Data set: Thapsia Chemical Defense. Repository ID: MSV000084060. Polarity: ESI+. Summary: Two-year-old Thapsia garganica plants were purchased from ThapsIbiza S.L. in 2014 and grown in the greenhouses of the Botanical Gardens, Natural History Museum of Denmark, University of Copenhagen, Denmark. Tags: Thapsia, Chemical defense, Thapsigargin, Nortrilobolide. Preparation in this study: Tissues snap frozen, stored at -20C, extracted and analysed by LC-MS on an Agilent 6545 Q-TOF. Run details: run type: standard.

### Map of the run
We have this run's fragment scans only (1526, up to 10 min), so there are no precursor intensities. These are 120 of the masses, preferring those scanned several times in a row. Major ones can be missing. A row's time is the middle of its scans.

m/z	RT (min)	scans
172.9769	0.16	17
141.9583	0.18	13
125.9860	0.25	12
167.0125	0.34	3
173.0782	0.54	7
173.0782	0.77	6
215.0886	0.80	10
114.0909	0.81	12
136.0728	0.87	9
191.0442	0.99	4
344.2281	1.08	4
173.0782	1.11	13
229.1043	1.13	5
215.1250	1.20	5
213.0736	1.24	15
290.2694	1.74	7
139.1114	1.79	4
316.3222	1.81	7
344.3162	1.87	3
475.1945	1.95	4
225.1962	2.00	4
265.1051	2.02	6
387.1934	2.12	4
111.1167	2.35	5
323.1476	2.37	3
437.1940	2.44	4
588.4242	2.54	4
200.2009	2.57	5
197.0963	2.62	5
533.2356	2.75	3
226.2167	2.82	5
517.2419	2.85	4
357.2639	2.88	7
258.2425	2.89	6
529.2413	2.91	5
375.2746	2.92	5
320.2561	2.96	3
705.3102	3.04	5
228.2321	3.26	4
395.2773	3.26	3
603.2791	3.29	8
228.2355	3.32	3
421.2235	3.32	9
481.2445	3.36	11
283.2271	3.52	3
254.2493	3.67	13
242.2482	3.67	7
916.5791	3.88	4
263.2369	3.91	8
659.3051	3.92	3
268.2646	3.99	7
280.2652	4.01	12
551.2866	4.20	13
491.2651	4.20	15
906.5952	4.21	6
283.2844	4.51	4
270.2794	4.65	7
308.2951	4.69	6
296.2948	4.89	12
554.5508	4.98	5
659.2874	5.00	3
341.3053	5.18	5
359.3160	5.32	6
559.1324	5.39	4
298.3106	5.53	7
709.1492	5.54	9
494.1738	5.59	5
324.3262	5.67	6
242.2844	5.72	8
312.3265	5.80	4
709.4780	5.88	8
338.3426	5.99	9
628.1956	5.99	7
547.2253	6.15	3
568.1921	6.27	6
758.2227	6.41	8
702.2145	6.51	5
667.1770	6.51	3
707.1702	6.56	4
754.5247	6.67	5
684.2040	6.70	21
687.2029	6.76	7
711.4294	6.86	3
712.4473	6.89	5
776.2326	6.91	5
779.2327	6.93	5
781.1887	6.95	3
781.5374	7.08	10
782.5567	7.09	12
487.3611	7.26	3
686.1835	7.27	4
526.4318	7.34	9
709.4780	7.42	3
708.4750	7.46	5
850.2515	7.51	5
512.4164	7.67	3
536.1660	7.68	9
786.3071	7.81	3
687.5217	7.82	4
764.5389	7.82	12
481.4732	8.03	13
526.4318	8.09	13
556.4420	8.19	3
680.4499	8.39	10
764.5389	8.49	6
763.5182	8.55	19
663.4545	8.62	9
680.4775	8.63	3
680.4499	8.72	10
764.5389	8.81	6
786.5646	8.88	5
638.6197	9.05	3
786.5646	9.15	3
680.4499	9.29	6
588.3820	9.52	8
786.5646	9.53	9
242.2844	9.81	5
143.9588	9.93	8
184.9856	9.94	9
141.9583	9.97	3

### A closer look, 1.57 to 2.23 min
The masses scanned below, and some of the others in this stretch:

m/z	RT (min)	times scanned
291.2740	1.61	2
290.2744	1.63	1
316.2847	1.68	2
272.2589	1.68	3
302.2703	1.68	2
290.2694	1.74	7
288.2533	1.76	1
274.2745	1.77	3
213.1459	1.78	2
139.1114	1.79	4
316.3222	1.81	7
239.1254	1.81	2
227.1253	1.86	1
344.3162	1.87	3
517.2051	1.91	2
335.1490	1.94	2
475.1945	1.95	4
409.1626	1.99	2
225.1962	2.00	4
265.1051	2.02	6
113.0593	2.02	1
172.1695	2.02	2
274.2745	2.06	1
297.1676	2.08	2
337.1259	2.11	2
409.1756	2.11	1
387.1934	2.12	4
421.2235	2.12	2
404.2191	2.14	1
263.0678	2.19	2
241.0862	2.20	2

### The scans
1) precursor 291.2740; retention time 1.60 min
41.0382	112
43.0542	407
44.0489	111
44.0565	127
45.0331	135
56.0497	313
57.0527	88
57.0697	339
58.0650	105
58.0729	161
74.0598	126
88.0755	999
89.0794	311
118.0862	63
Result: By mass alone: 118.0862 C5H12NO2+, 88.0755 C4H10NO+, 74.0598 C3H8NO+, 58.0650 C3H8N+, 57.0697 C4H9+, 56.0497 C3H6N+, 45.0331 C2H5O+, 44.0489 C2H6N+, 43.0542 C3H7+, 41.0382 C3H5+.

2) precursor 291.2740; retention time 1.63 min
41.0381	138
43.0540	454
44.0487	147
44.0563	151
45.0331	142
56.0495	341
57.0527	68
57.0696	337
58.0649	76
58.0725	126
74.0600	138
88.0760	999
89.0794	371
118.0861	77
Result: Tentative composition C16H36NO3+. What was isolated is the M+1 isotope of that ion. Confidence 0.57.

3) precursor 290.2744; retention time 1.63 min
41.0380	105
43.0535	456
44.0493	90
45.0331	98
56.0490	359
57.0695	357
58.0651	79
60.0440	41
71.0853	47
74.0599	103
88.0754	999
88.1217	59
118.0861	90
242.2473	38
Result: By mass alone: 88.0754 C4H10NO+, 74.0599 C3H8NO+, 58.0651 C3H8N+, 57.0695 C4H9+, 56.0490 C3H6N+, 45.0331 C2H5O+, 44.0493 C2H6N+, 43.0535 C3H7+, 41.0380 C3H5+.

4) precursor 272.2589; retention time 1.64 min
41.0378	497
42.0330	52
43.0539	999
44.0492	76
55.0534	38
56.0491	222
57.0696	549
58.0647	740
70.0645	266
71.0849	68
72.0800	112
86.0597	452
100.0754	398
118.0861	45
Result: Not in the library, but it fragments like 4-Dodecylmorpholine (CCCCCCCCCCCCN1CCOCC1) offset by +15.9949 = +O. Formula C16H33NO2, [M+H]+. The scaffold is a hypothesis.
Fragment ions:
41.0378: C3H5+
42.0330: C2H4N+
43.0539: C3H7+
44.0492: C2H6N+
55.0534: C4H7+
57.0696: C4H9+
58.0647: C3H8N+
70.0645: C4H8N+
71.0849: C5H11+
86.0597: C4H8NO+
118.0861: C5H12NO2+

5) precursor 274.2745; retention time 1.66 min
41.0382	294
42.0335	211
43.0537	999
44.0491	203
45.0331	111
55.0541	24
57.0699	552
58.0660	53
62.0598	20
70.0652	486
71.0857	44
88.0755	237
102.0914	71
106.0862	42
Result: Ion C16H36NO2+, likely [M+H]+ of C16H35NO2; structure open. Confidence 0.78.
Fragment ions:
41.0382: C3H5+
42.0335: C2H4N+
43.0537: C3H7+
44.0491: C2H6N+
45.0331: C2H5O+
57.0699: C4H9+
58.0660: C3H8N+
70.0652: C4H8N+
71.0857: C5H11+
88.0755: C4H10NO+
102.0914: C5H12NO+
106.0862: C4H12NO2+

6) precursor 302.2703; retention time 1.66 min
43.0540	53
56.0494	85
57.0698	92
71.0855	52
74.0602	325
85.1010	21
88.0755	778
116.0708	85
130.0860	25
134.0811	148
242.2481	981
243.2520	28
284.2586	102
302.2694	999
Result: Level 3: related to the [M+H]+ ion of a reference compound, CCCCCCCCCCCCCNC(CO)C(=O)O, with +CH2 (+14.0157 Da). So [M+H]+ of C17H35NO3. Treat the relationship as a lead only.
Fragment ions:
56.0494: C3H6N+
57.0698: C4H9+
71.0855: C5H11+
74.0602: C3H8NO+
85.1010: C6H13+
88.0755: C4H10NO+
242.2481: C15H32NO+ (loss of C2H4O2)
284.2586: C17H34NO2+ (loss of H2O)
302.2694: C17H36NO3+ precursor

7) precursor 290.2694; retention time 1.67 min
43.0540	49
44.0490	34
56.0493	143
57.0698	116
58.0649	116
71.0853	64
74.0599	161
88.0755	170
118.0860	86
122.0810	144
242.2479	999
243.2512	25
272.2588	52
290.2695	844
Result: Ion C16H36NO3+, likely [M+H]+ of C16H35NO3; structure open. Confidence 0.90. Class: Organonitrogen compounds.
Structure candidates for C16H35NO3 [M+H]+, most likely first:
N,N-bis(2-hydroxyethyl)dodecan-1-amine oxide, CCCCCCCCCCCC[N+]([O-])(CCO)CCO, p=0.49
something else, p=0.51
Fragment ions:
43.0540: C3H7+
56.0493: C3H6N+
57.0698: C4H9+
58.0649: C3H8N+
71.0853: C5H11+
74.0599: C3H8NO+
88.0755: C4H10NO+
118.0860: C5H12NO2+
122.0810: C4H12NO3+
242.2479: C15H32NO+ (loss of CH4O2)
272.2588: C16H34NO2+ (loss of H2O)
290.2695: C16H36NO3+ precursor

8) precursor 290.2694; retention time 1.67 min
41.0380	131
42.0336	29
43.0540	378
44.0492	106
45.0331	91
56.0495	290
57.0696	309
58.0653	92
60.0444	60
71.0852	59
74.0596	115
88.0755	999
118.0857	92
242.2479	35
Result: Composition C16H36NO3+; not identified further. Confidence 1.00.
Fragment ions:
41.0380: C3H5+
43.0540: C3H7+
44.0492: C2H6N+
45.0331: C2H5O+
56.0495: C3H6N+
57.0696: C4H9+
58.0653: C3H8N+
60.0444: C2H6NO+
71.0852: C5H11+
74.0596: C3H8NO+
88.0755: C4H10NO+
118.0857: C5H12NO2+

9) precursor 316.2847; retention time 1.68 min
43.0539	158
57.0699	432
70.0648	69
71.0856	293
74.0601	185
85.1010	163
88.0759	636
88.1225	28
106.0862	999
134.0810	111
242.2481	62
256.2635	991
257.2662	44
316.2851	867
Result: Ion C18H38NO3+, likely [M+H]+ of C18H37NO3; structure open. Confidence 0.70.
Structure candidates for C18H37NO3 [M+H]+, most likely first:
N,N-bis(2-hydroxyethyl)tetradecanamide, CCCCCCCCCCCCCC(=O)N(CCO)CCO, p=0.25
something else, p=0.75
Fragment ions:
43.0539: C3H7+
57.0699: C4H9+
70.0648: C4H8N+
71.0856: C5H11+
74.0601: C3H8NO+
85.1010: C6H13+
88.0759: C4H10NO+
106.0862: C4H12NO2+
134.0810: C5H12NO3+
242.2481: C15H32NO+ (loss of C3H6O2)
256.2635: C16H34NO+ (loss of C2H4O2)
316.2851: C18H38NO3+ precursor

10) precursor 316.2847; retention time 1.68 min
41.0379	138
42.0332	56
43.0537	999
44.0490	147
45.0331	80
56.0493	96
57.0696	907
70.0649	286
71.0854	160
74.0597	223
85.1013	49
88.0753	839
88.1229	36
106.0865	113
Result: Ion C18H38NO3+, likely [M+H]+ of C18H37NO3; structure open. Confidence 0.77.
Fragment ions:
41.0379: C3H5+
42.0332: C2H4N+
43.0537: C3H7+
44.0490: C2H6N+
45.0331: C2H5O+
56.0493: C3H6N+
57.0696: C4H9+
70.0649: C4H8N+
71.0854: C5H11+
74.0597: C3H8NO+
85.1013: C6H13+
88.0753: C4H10NO+
106.0865: C4H12NO2+

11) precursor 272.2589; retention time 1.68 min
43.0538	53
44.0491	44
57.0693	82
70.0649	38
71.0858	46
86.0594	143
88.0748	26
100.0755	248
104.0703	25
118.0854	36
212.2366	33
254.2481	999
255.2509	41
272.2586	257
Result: Ion C16H34NO2+, likely [M+H]+ of C16H33NO2; structure open. Confidence 0.80.
Structure candidates for C16H33NO2 [M+H]+, most likely first:
CCCCCCCCCCCCN1CCOC(O)C1 (in silico), p=0.11
something else, p=0.89
Fragment ions:
43.0538: C3H7+
44.0491: C2H6N+
57.0693: C4H9+
71.0858: C5H11+
86.0594: C4H8NO+
100.0755: C5H10NO+
254.2481: C16H32NO+ (loss of H2O)
272.2586: C16H34NO2+ precursor

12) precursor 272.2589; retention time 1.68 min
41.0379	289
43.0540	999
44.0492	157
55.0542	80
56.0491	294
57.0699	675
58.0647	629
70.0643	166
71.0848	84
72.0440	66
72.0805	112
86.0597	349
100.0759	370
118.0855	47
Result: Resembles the [M+H]+ spectrum of 4-Dodecylmorpholine (CCCCCCCCCCCCN1CCOCC1, m/z 256.2635); the precursor differs by +O. That gives C16H33NO2 ([M+H]+). The scaffold is a hypothesis.
Fragment ions:
41.0379: C3H5+
43.0540: C3H7+
44.0492: C2H6N+
55.0542: C4H7+
57.0699: C4H9+
58.0647: C3H8N+
70.0643: C4H8N+
71.0848: C5H11+
86.0597: C4H8NO+
118.0855: C5H12NO2+

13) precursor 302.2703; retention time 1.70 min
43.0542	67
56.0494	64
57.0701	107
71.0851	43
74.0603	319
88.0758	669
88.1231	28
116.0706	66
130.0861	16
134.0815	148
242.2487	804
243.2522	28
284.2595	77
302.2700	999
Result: Composition C17H36NO3+; not identified further. Confidence 1.00. Class: Carboxylic acids and derivatives.
Fragment ions:
43.0542: C3H7+
56.0494: C3H6N+
57.0701: C4H9+
71.0851: C5H11+
74.0603: C3H8NO+
88.0758: C4H10NO+
116.0706: C5H10NO2+
134.0815: C5H12NO3+
242.2487: C15H32NO+ (loss of C2H4O2)
284.2595: C17H34NO2+ (loss of H2O)
302.2700: C17H36NO3+ precursor

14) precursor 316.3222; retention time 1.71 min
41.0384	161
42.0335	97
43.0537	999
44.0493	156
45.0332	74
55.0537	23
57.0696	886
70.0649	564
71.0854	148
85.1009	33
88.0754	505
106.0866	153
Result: Ion C19H42NO2+, likely [M+H]+ of C19H41NO2; structure open. Confidence 0.94. Class: Organonitrogen compounds.
Structure candidates for C19H41NO2 [M+H]+, most likely first:
2-[2-hydroxyethyl(pentadecyl)amino]ethanol, CCCCCCCCCCCCCCCN(CCO)CCO, p=0.44
2-[2-hydroxyethyl(13-methyltetradecyl)amino]ethanol, CC(C)CCCCCCCCCCCCN(CCO)CCO, p=0.04
something else, p=0.52
Fragment ions:
41.0384: C3H5+
42.0335: C2H4N+
43.0537: C3H7+
44.0493: C2H6N+
45.0332: C2H5O+
57.0696: C4H9+
70.0649: C4H8N+
71.0854: C5H11+
88.0754: C4H10NO+
106.0866: C4H12NO2+

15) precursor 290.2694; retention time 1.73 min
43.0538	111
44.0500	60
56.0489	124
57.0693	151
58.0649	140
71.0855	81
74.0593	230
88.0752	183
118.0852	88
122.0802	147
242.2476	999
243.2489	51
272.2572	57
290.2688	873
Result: Ion C16H36NO3+, likely [M+H]+ of C16H35NO3; structure open. Confidence 0.89. Class: Organonitrogen compounds.
Structure candidates for C16H35NO3 [M+H]+, most likely first:
N,N-bis(2-hydroxyethyl)dodecan-1-amine oxide, CCCCCCCCCCCC[N+]([O-])(CCO)CCO, p=0.49
something else, p=0.51
Fragment ions:
43.0538: C3H7+
44.0500: C2H6N+
56.0489: C3H6N+
57.0693: C4H9+
58.0649: C3H8N+
71.0855: C5H11+
74.0593: C3H8NO+
88.0752: C4H10NO+
118.0852: C5H12NO2+
122.0802: C4H12NO3+
242.2476: C15H32NO+ (loss of CH4O2)
272.2572: C16H34NO2+ (loss of H2O)
290.2688: C16H36NO3+ precursor

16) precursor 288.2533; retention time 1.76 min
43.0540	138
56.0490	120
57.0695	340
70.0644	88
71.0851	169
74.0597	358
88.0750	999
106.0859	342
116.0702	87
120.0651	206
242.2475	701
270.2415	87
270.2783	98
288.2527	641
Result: Ion C16H34NO3+, likely [M+H]+ of C16H33NO3; structure open. Confidence 0.93. Class: Carboxylic acids and derivatives.
Structure candidates for C16H33NO3 [M+H]+, most likely first:
2-[dodecyl(2-hydroxyethyl)amino]acetic acid, CCCCCCCCCCCCN(CCO)CC(=O)O, p=0.25
something else, p=0.75
Fragment ions:
43.0540: C3H7+
56.0490: C3H6N+
57.0695: C4H9+
70.0644: C4H8N+
71.0851: C5H11+
74.0597: C3H8NO+
88.0750: C4H10NO+
106.0859: C4H12NO2+
116.0702: C5H10NO2+
120.0651: C4H10NO3+
242.2475: C15H32NO+ (loss of CH2O2)
270.2415: C16H32NO2+ (loss of H2O)
288.2527: C16H34NO3+ precursor

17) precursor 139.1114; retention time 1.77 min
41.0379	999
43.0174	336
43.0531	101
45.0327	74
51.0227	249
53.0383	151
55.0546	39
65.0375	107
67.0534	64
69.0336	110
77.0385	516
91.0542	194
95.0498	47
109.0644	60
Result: Ion C9H15O+, likely [M+H]+ of C9H14O; structure open. Confidence 0.92.
Fragment ions:
41.0379: C3H5+ (loss of C6H10O)
43.0174: C2H3O+ (loss of C7H12)
43.0531: C3H7+ (loss of C6H8O)
45.0327: C2H5O+ (loss of C7H10)
51.0227: C4H3+ (loss of C5H12O)
53.0383: C4H5+ (loss of C5H10O)
65.0375: C5H5+ (loss of C4H10O)
67.0534: C5H7+ (loss of C4H8O)
69.0336: C4H5O+ (loss of C5H10)
77.0385: C6H5+
91.0542: C7H7+
95.0498: C6H7O+ (loss of C3H8)
109.0644: C7H9O+ (loss of C2H6)

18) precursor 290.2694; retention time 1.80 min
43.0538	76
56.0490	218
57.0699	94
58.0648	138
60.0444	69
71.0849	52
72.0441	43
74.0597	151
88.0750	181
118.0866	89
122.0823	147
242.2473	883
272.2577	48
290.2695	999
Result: Ion C16H36NO3+, likely [M+H]+ of C16H35NO3; structure open. Confidence 0.88. Class: Organonitrogen compounds.
Structure candidates for C16H35NO3 [M+H]+, most likely first:
N,N-bis(2-hydroxyethyl)dodecan-1-amine oxide, CCCCCCCCCCCC[N+]([O-])(CCO)CCO, p=0.49
something else, p=0.51
Fragment ions:
43.0538: C3H7+
56.0490: C3H6N+
57.0699: C4H9+
58.0648: C3H8N+
60.0444: C2H6NO+
71.0849: C5H11+
72.0441: C3H6NO+
74.0597: C3H8NO+
88.0750: C4H10NO+
118.0866: C5H12NO2+
242.2473: C15H32NO+ (loss of CH4O2)
272.2577: C16H34NO2+ (loss of H2O)
290.2695: C16H36NO3+ precursor

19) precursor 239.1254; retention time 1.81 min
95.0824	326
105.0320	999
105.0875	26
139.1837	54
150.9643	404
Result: Tentative composition C11H20NaO4+. Confidence 0.54.
Structure candidates for C11H20O4 [M+Na]+, most likely first:
Dimethyl azelate, COC(=O)CCCCCCCC(=O)OC, p=0.28
something else, p=0.72
Fragment ions:
105.0320: C7H5O+

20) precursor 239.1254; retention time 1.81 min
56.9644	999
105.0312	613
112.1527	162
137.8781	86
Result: Tentative composition C11H20NaO4+. Some main peaks are unassigned, so the spectrum may be mixed.

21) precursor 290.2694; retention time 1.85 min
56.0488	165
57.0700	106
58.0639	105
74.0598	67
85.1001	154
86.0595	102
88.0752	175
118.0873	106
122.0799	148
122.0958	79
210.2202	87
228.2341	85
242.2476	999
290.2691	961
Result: [M+H]+ of C16H35NO3; a weak lead is N,N-bis(2-hydroxyethyl)dodecan-1-amine oxide, CCCCCCCCCCCC[N+]([O-])(CCO)CCO or something close to it. Confidence 0.59. Class: Organonitrogen compounds.
Fragment ions:
56.0488: C3H6N+
57.0700: C4H9+
58.0639: C3H8N+
74.0598: C3H8NO+
85.1001: C6H13+
86.0595: C4H8NO+
88.0752: C4H10NO+
122.0799: C4H12NO3+
122.0958: C8H12N+
210.2202: C14H28N+
242.2476: C15H32NO+ (loss of CH4O2)
290.2691: C16H36NO3+ precursor

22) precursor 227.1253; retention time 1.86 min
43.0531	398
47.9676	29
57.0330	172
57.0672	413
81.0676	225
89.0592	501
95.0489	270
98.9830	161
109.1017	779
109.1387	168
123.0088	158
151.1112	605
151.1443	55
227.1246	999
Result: Mass differences fit C6H10O4 to 81.0676. By mass alone: 89.0592 C4H9O2+, 57.0330 C3H5O+, 43.0531 C3H7+. Commonly read as 89.0592 (polyethylene glycol unit), though other structures fit. Ranked ion formulas (unconfirmed): C10H20NaO4+, score 0.09.

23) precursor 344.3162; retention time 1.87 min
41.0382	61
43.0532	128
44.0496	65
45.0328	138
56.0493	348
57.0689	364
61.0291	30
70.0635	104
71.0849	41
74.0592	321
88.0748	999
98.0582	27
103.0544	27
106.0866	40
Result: Ion C20H42NO3+, likely [M+H]+ of C20H41NO3; structure open. Confidence 0.82.
Fragment ions:
41.0382: C3H5+
43.0532: C3H7+
44.0496: C2H6N+
45.0328: C2H5O+
56.0493: C3H6N+
57.0689: C4H9+
71.0849: C5H11+
74.0592: C3H8NO+
88.0748: C4H10NO+

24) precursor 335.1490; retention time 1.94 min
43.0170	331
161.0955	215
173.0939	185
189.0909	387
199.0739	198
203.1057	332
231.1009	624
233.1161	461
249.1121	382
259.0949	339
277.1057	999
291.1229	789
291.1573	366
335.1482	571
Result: Tentative composition C18H23O6+. Confidence 0.83.
Fragment ions:
43.0170: C2H3O+
161.0955: C11H13O+
189.0909: C12H13O2+
199.0739: C13H11O2+
203.1057: C13H15O2+
231.1009: C14H15O3+
233.1161: C14H17O3+
249.1121: C14H17O4+ (loss of C4H6O2)
259.0949: C15H15O4+ (loss of C3H8O2)
277.1057: C15H17O5+ (loss of C3H6O)
291.1229: C16H19O5+ (loss of C2H4O)
291.1573: C17H23O4+ (loss of CO2)
335.1482: C18H23O6+ precursor

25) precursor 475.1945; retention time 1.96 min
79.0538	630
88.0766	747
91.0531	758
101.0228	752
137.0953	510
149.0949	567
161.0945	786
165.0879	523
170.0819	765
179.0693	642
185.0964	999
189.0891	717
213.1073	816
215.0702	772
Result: By mass alone: 101.0228 C4H5O3+, 88.0766 C4H10NO+, 79.0538 C6H7+.

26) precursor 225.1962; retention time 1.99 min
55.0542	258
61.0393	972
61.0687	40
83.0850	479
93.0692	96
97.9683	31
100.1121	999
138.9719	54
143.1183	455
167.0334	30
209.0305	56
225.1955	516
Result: [M+H]+, C13H24N2O, O=C(NC1CCCCC1)NC1CCCCC1, Dicyclohexylurea [level 2]. Compound class: Organic carbonic acids and derivatives.
Fragment ions:
55.0542: C4H7+
83.0850: C6H11+ (*C1CCCCC1)
100.1121: C6H14N+ (*NC1CCCCC1)
143.1183: C7H15N2O+ (*NC(=O)NC1CCCCC1)
225.1955: C13H25N2O+ precursor

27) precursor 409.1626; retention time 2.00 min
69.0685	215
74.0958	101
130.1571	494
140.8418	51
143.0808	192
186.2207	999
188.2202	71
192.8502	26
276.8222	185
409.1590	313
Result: By mass alone: 143.0808 C6H11N2O2+, 74.0958 C4H12N+.

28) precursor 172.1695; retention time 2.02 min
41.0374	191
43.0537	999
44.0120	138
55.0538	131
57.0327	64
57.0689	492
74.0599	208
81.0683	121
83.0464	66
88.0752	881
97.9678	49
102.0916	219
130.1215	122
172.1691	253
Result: Ion C10H22NO+, likely [M+H]+ of C10H21NO; structure open. Confidence 0.95.
Structure candidates for C10H21NO [M+H]+, most likely first:
Decanamide, CCCCCCCCCC(N)=O, p=0.49
something else, p=0.51
Fragment ions:
41.0374: C3H5+
43.0537: C3H7+
44.0120: CH2NO+
55.0538: C4H7+
57.0327: C3H5O+
57.0689: C4H9+
74.0599: C3H8NO+ (loss of C7H14)
88.0752: C4H10NO+ (loss of C6H12)
102.0916: C5H12NO+ (loss of C5H10)
130.1215: C7H16NO+ (loss of C3H6)
172.1691: C10H22NO+ precursor

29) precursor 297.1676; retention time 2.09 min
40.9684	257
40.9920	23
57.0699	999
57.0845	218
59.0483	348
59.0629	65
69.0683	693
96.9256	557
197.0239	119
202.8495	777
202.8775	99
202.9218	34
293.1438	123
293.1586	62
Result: By mass alone: 59.0483 C3H7O+, 57.0699 C4H9+.

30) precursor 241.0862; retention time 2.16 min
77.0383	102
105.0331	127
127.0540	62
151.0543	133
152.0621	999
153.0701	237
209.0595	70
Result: Level 2: Methyl 2-benzoylbenzoate | C15H12O3 | [M+H]+ | c1ccc(C(=O)c2ccccc2C(=O)OC)cc1.
Fragment ions:
77.0383: C6H5+ phenyl
105.0331: C7H5O+ benzoyl
127.0540: C10H7+
151.0543: C12H7+ (loss of C3H6O3)
152.0621: C12H8+•
153.0701: C12H9+ (loss of C3H4O3)
209.0595: C14H9O2+ (loss of CH4O)

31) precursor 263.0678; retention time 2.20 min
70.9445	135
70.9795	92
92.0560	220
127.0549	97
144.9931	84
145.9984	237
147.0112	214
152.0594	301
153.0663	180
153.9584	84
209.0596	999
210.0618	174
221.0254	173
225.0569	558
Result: Elutes with scan 30, and the two masses fit one molecule, C15H12O3, as [M+H]+ there and [M+Na]+ here. Tentatively Methyl 2-benzoylbenzoate, COC(=O)c1ccccc1C(=O)c1ccccc1 (C15H12O3, [M+Na]+).

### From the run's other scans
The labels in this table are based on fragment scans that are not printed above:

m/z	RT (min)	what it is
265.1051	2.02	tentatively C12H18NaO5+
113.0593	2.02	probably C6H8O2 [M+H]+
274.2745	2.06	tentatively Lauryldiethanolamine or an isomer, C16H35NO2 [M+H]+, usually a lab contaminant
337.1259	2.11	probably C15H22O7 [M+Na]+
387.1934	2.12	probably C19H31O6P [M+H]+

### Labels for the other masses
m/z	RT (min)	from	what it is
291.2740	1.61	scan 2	perhaps an isotope peak of C16H36NO3+
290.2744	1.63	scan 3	no label
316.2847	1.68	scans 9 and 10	probably C18H37NO3 [M+H]+
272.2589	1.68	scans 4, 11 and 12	probably C16H33NO2 [M+H]+
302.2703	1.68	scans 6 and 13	probably C17H35NO3 [M+H]+
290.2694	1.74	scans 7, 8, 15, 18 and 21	tentatively N,N-bis(2-hydroxyethyl)dodecan-1-amine oxide or an isomer, C16H35NO3 [M+H]+, usually a lab contaminant
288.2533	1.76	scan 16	probably C16H33NO3 [M+H]+
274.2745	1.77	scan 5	probably C16H35NO2 [M+H]+
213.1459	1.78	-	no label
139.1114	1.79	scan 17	probably C9H14O [M+H]+
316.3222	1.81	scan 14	probably C19H41NO2 [M+H]+
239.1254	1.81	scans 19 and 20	tentatively C11H20NaO4+
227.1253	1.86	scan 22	no label
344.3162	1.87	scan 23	probably C20H41NO3 [M+H]+
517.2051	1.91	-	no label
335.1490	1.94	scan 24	tentatively C18H23O6+
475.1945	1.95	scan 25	no label
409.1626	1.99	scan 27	no label
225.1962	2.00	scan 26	putatively Dicyclohexylurea, C13H24N2O [M+H]+, usually a lab contaminant
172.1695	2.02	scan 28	probably C10H21NO [M+H]+
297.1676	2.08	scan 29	no label
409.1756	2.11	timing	probably [M+Na]+ of the molecule that gives 387.1934 (C19H31O6P)
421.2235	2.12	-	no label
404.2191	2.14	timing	probably [M+NH4]+ of the molecule that gives 387.1934 (C19H31O6P)
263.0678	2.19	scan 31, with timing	probably [M+Na]+ of the molecule that gives 241.0862 (putatively Methyl 2-benzoylbenzoate), usually a lab contaminant
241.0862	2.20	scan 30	putatively Methyl 2-benzoylbenzoate, C15H12O3 [M+H]+, usually a lab contaminant

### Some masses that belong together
- At 2.12 min, 3 masses probably come from one molecule, C19H31O6P: 387.1934 [M+H]+, 409.1756 [M+Na]+ and 404.2191 [M+NH4]+.
- At 2.20 min, 2 masses probably come from one molecule, putatively Methyl 2-benzoylbenzoate (C15H12O3), usually a lab contaminant: 241.0862 [M+H]+ and 263.0678 [M+Na]+.